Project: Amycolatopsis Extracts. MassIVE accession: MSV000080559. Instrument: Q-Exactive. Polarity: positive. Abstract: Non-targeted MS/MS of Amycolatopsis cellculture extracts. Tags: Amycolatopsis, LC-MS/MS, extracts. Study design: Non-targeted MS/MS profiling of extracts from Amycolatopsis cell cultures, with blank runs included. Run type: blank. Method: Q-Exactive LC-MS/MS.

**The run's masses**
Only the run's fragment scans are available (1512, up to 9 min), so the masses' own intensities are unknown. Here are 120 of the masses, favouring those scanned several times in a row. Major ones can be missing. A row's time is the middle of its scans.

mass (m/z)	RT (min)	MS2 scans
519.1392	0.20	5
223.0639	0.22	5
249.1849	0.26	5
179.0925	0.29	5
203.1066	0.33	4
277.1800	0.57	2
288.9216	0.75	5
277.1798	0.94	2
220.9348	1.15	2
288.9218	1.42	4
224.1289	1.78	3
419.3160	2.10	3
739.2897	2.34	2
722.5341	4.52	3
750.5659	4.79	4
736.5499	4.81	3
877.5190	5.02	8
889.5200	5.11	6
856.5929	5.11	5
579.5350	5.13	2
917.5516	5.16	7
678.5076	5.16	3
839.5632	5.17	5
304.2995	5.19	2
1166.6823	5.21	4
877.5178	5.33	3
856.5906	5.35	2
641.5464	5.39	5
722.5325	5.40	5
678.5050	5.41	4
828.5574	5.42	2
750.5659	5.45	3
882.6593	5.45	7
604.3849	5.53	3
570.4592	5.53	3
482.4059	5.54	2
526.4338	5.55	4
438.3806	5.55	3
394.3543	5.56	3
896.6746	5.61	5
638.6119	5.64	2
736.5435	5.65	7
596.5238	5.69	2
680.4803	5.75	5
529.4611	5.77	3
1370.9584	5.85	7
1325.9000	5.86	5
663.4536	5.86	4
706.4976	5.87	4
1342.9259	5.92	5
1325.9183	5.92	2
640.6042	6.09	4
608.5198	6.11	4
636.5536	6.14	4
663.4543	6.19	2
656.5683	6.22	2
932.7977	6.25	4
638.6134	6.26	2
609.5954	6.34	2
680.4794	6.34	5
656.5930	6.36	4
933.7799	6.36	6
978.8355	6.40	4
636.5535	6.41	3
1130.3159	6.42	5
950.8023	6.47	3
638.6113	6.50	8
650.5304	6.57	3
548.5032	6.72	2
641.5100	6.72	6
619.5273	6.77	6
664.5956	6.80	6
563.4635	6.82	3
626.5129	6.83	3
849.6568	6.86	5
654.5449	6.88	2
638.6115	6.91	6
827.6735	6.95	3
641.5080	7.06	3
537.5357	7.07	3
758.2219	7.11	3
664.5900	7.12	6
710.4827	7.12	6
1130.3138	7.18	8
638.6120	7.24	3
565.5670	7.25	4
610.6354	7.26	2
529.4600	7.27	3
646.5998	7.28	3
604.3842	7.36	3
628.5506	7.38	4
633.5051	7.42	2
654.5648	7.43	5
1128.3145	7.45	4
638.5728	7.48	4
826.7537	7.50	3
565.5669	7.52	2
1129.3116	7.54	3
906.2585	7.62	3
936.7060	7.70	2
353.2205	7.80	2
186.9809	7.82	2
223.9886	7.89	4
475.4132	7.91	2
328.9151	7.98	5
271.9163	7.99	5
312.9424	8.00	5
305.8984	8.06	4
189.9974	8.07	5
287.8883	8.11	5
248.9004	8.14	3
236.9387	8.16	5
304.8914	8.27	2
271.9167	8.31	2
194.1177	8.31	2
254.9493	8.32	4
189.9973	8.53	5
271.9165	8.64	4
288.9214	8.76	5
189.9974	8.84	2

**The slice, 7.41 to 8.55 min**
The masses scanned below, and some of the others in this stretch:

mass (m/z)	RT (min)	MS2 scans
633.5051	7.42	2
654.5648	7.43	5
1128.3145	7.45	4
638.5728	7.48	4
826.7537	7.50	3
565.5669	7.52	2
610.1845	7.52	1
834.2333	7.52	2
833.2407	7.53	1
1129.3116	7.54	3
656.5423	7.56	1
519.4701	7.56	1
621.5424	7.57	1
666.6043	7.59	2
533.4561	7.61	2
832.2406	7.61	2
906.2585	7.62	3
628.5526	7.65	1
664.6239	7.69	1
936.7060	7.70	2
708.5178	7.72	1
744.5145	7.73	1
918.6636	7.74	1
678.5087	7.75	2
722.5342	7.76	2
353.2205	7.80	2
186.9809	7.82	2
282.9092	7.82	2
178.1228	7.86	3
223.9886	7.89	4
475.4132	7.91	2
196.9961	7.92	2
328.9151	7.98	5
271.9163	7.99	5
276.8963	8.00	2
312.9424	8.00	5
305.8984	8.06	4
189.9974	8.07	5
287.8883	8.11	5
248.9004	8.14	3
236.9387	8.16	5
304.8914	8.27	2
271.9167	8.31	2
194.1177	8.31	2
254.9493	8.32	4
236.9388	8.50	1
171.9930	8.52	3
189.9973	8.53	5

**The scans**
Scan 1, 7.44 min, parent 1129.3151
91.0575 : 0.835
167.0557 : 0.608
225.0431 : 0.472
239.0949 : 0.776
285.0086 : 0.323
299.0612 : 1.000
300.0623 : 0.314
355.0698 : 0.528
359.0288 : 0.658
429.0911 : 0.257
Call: Likely siloxane background ion. (p = 0.95)

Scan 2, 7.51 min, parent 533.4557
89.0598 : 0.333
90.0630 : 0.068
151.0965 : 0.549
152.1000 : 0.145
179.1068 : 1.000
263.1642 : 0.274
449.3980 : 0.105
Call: Ion formula probably C34H61O4+. (p = 0.84).
Annotated peaks: m/z 151.0965 C6H15O4+ | m/z 179.1068 C11H15O2+ | m/z 263.1642 C16H23O3+ | m/z 449.3980 C29H53O3+ (C5H8O lost)

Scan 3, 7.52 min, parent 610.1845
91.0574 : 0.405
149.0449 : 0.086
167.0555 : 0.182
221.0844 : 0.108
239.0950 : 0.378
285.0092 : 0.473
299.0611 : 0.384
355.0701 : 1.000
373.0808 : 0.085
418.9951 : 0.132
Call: Likely siloxane background ion. (p = 0.95)

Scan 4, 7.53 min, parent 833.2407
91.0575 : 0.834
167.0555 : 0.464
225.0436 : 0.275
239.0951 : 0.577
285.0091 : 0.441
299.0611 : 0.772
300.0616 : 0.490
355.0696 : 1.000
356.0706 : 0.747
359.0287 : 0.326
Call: Likely siloxane background ion. (p = 0.95)

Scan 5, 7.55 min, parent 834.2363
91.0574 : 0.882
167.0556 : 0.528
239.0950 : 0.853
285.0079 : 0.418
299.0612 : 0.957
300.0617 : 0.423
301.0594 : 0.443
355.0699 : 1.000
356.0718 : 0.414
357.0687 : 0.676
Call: Unassigned.

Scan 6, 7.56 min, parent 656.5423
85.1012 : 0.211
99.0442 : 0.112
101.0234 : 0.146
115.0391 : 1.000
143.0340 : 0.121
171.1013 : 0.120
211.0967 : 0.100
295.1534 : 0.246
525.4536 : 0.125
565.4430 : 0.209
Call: Fragments with one fitting formula: 115.0391 C5H7O3+, 101.0234 C4H5O3+, 85.1012 C6H13+. Tentative formulas, best first: C38H74NO7+, score 0.16.

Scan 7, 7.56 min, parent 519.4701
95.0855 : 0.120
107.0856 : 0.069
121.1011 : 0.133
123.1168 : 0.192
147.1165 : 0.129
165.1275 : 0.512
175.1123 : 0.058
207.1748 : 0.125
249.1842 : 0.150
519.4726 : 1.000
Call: Fragments with one fitting formula: 123.1168 C9H15+, 121.1011 C9H13+, 107.0856 C8H11+, 95.0855 C7H11+. Tentative formulas, best first: C29H63N2O5+, score 0.26.

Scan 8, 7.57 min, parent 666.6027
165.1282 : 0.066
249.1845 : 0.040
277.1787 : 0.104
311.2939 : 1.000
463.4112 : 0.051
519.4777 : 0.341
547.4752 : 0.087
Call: Ion C41H80NO5+, likely [M+NH4]+ of C41H76O5; structure open. (p = 0.73).
Annotated peaks: m/z 165.1282 C11H17O+ | m/z 249.1845 C16H25O2+ | m/z 277.1787 C17H25O3+ | m/z 311.2939 C20H39O2+ | m/z 463.4112 C30H55O3+ | m/z 519.4777 C34H63O3+ (C7H17NO2 lost)

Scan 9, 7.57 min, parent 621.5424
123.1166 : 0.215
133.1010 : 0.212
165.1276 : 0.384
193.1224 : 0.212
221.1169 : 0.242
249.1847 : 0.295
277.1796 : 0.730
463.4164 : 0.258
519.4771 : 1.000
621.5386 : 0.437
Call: Ion formula probably C39H73O5+. This ion alone may not settle the call. (p = 0.58).
Annotated peaks: m/z 123.1166 C9H15+ | m/z 133.1010 C10H13+ | m/z 165.1276 C11H17O+ | m/z 193.1224 C12H17O2+ | m/z 221.1169 C13H17O3+ | m/z 249.1847 C16H25O2+ | m/z 277.1796 C17H25O3+ | m/z 463.4164 C30H55O3+ (C9H18O2 lost) | m/z 519.4771 C34H63O3+ (C5H10O2 lost) | m/z 621.5386 C39H73O5+ (precursor)

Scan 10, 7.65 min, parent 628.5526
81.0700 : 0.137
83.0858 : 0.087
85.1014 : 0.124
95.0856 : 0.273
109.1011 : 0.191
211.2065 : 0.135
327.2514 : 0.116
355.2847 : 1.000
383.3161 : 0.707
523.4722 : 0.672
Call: Ion C37H74NO6+, likely [M+NH4]+ of C37H70O6; structure open. (p = 0.99).
Annotated peaks: m/z 81.0700 C6H9+ | m/z 83.0858 C6H11+ | m/z 85.1014 C6H13+ | m/z 95.0856 C7H11+ | m/z 109.1011 C8H13+ | m/z 211.2065 C14H27O+ | m/z 327.2514 C19H35O4+ | m/z 355.2847 C21H39O4+ | m/z 383.3161 C23H43O4+ | m/z 523.4722 C33H63O4+ (C4H11NO2 lost)

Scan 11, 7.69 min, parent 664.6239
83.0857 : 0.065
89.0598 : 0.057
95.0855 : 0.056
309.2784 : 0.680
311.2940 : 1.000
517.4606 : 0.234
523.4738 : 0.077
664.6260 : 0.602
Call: Ion C42H82NO4+, likely [M]+ of C42H82NO4; structure open. (p = 0.94).
Structure candidates for C42H82NO4 [M]+, most likely first: CCCCCCCCC=CCCCCCCCC(=O)OCC[N+](C)(C)CCOC(=O)CCCCCCCCCCCCCCCCC (in silico) 21% | none of these 79%
Annotated peaks: m/z 83.0857 C6H11+ | m/z 95.0855 C7H11+ | m/z 309.2784 C20H37O2+ | m/z 311.2940 C20H39O2+ | m/z 523.4738 C33H63O4+ (C9H19N lost) | m/z 664.6260 C42H82NO4+ (precursor)

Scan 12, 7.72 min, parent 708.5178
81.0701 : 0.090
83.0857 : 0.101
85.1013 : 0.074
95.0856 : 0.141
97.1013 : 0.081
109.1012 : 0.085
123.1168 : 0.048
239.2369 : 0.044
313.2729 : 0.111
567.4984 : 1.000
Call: Ion formula C37H75NO9P+; adduct and structure open. (p = 0.96).
Annotated peaks: m/z 81.0701 C6H9+ | m/z 83.0857 C6H11+ | m/z 85.1013 C6H13+ | m/z 95.0856 C7H11+ | m/z 97.1013 C7H13+ | m/z 109.1012 C8H13+ | m/z 123.1168 C9H15+ | m/z 239.2369 C16H31O+ | m/z 313.2729 C19H37O3+ | m/z 567.4984 C35H67O5+ (C2H8NO4P lost)

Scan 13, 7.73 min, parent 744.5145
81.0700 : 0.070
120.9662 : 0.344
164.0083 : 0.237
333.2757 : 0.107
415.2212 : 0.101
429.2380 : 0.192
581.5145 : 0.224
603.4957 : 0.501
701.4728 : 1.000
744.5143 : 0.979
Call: A weak lead: PE 33:0;O, C38H76NO9P, [M+Na]+. (p = 0.80).
Annotated peaks: m/z 81.0700 C6H9+ | m/z 164.0083 C2H8NNaO4P+ | m/z 333.2757 C20H38NaO2+ | m/z 415.2212 C19H37NaO6P+ | m/z 429.2380 C20H39NaO6P+ | m/z 603.4957 C36H68NaO5+ (C2H8NO4P lost) | m/z 701.4728 C36H71NaO9P+ (C2H5N lost) | m/z 744.5143 C38H76NNaO9P+ (precursor)

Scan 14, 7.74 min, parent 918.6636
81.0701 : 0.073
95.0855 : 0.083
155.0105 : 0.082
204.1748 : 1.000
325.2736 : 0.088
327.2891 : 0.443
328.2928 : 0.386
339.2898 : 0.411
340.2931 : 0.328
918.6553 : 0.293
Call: Fragments with one fitting formula: 95.0855 C7H11+, 81.0701 C6H9+.

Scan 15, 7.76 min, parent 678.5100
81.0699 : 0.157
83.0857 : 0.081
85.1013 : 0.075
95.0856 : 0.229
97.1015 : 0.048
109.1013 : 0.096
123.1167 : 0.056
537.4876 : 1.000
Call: phosphatidylethanolamine; PE 31:0; C36H72NO8P; [M+H]+.
Annotated peaks: m/z 81.0699 C6H9+ | m/z 83.0857 C6H11+ | m/z 85.1013 C6H13+ | m/z 95.0856 C7H11+ | m/z 97.1015 C7H13+ | m/z 109.1013 C8H13+ | m/z 123.1167 C9H15+ | m/z 537.4876 C34H65O4+ (C2H8NO4P lost)

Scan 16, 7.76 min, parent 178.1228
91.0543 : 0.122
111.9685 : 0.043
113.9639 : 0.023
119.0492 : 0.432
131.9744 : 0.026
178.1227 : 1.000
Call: Ion formula C11H16NO+; adduct and structure open. (p = 1.00).
Structure candidates for C11H16NO [M]+, most likely first: trimethyl(phenacyl)azanium, C[N+](C)(C)CC(=O)c1ccccc1 31% | none of these 69%
Annotated peaks: m/z 91.0543 C7H7+ (C4H9NO lost) | m/z 119.0492 C8H7O+ (C3H9N lost) | m/z 178.1227 C11H16NO+ (precursor)

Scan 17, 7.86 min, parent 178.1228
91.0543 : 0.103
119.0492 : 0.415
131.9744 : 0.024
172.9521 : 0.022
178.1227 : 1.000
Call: Ion formula C11H16NO+; adduct and structure open. (p = 1.00).
Structure candidates for C11H16NO [M]+, most likely first: trimethyl(phenacyl)azanium, C[N+](C)(C)CC(=O)c1ccccc1 14% | (2-formylphenyl)methyl-trimethylazanium, C[N+](C)(C)Cc1ccccc1C=O 9% | trimethyl-(4-methylbenzoyl)azanium, Cc1ccc(C(=O)[N+](C)(C)C)cc1 7% | [(E)-2-(4-hydroxyphenyl)ethenyl]-trimethylazanium, C[N+](C)(C)C=Cc1ccc(O)cc1 6% | none of these 64%
Annotated peaks: m/z 91.0543 C7H7+ (C4H9NO lost) | m/z 119.0492 C8H7O+ (C3H9N lost) | m/z 178.1227 C11H16NO+ (precursor)

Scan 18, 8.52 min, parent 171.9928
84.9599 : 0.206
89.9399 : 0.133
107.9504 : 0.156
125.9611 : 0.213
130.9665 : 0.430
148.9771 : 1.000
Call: Likely inorganic or metal-containing ion. (p = 0.80)

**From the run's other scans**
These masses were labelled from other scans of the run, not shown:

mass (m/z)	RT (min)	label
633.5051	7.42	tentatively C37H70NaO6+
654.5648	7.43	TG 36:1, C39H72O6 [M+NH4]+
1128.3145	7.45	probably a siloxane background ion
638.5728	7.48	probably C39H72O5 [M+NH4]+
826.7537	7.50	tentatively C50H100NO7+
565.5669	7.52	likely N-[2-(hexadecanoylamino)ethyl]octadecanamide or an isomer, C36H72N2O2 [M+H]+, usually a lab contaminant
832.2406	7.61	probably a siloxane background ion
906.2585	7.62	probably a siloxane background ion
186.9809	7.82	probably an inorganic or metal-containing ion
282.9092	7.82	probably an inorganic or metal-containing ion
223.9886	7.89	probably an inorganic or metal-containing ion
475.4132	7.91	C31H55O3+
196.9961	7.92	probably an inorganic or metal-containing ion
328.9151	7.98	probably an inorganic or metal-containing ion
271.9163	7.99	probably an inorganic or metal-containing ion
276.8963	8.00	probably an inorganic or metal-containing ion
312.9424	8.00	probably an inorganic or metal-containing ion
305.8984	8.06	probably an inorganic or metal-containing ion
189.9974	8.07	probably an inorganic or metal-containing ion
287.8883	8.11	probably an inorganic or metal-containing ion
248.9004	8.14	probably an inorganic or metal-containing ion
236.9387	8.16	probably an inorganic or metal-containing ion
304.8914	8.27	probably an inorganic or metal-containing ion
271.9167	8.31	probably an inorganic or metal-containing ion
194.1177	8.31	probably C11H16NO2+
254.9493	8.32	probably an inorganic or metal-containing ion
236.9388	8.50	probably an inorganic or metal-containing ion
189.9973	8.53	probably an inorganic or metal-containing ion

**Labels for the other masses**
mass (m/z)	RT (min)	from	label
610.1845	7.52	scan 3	probably a siloxane background ion
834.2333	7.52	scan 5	unknown
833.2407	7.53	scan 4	probably a siloxane background ion
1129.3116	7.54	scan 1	probably a siloxane background ion
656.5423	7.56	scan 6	unknown
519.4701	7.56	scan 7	unknown
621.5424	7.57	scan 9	tentatively C39H73O5+
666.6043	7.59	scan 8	probably C41H76O5 [M+NH4]+
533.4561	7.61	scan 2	tentatively C34H61O4+
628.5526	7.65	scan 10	probably C37H70O6 [M+NH4]+
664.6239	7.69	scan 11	probably C42H82NO4 [M]+
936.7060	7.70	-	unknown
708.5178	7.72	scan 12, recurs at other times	C37H75NO9P+ (perhaps background, or a peak's tail)
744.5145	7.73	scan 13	tentatively PE 33:0;O, C38H76NO9P [M+Na]+
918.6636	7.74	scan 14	unknown
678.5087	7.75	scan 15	PE 31:0, C36H72NO8P [M+H]+
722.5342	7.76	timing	probably [M+H]+ of the molecule that gives 744.5145 (tentatively PE 33:0;O)
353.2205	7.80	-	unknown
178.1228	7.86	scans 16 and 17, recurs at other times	C11H16NO+ (perhaps background, or a peak's tail)
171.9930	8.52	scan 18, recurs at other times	probably an inorganic or metal-containing ion (perhaps background, or a peak's tail)

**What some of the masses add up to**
- At 7.73 min, 2 masses probably come from one molecule, tentatively PE 33:0;O (C38H76NO9P): 744.5145 [M+Na]+ and 722.5342 [M+H]+.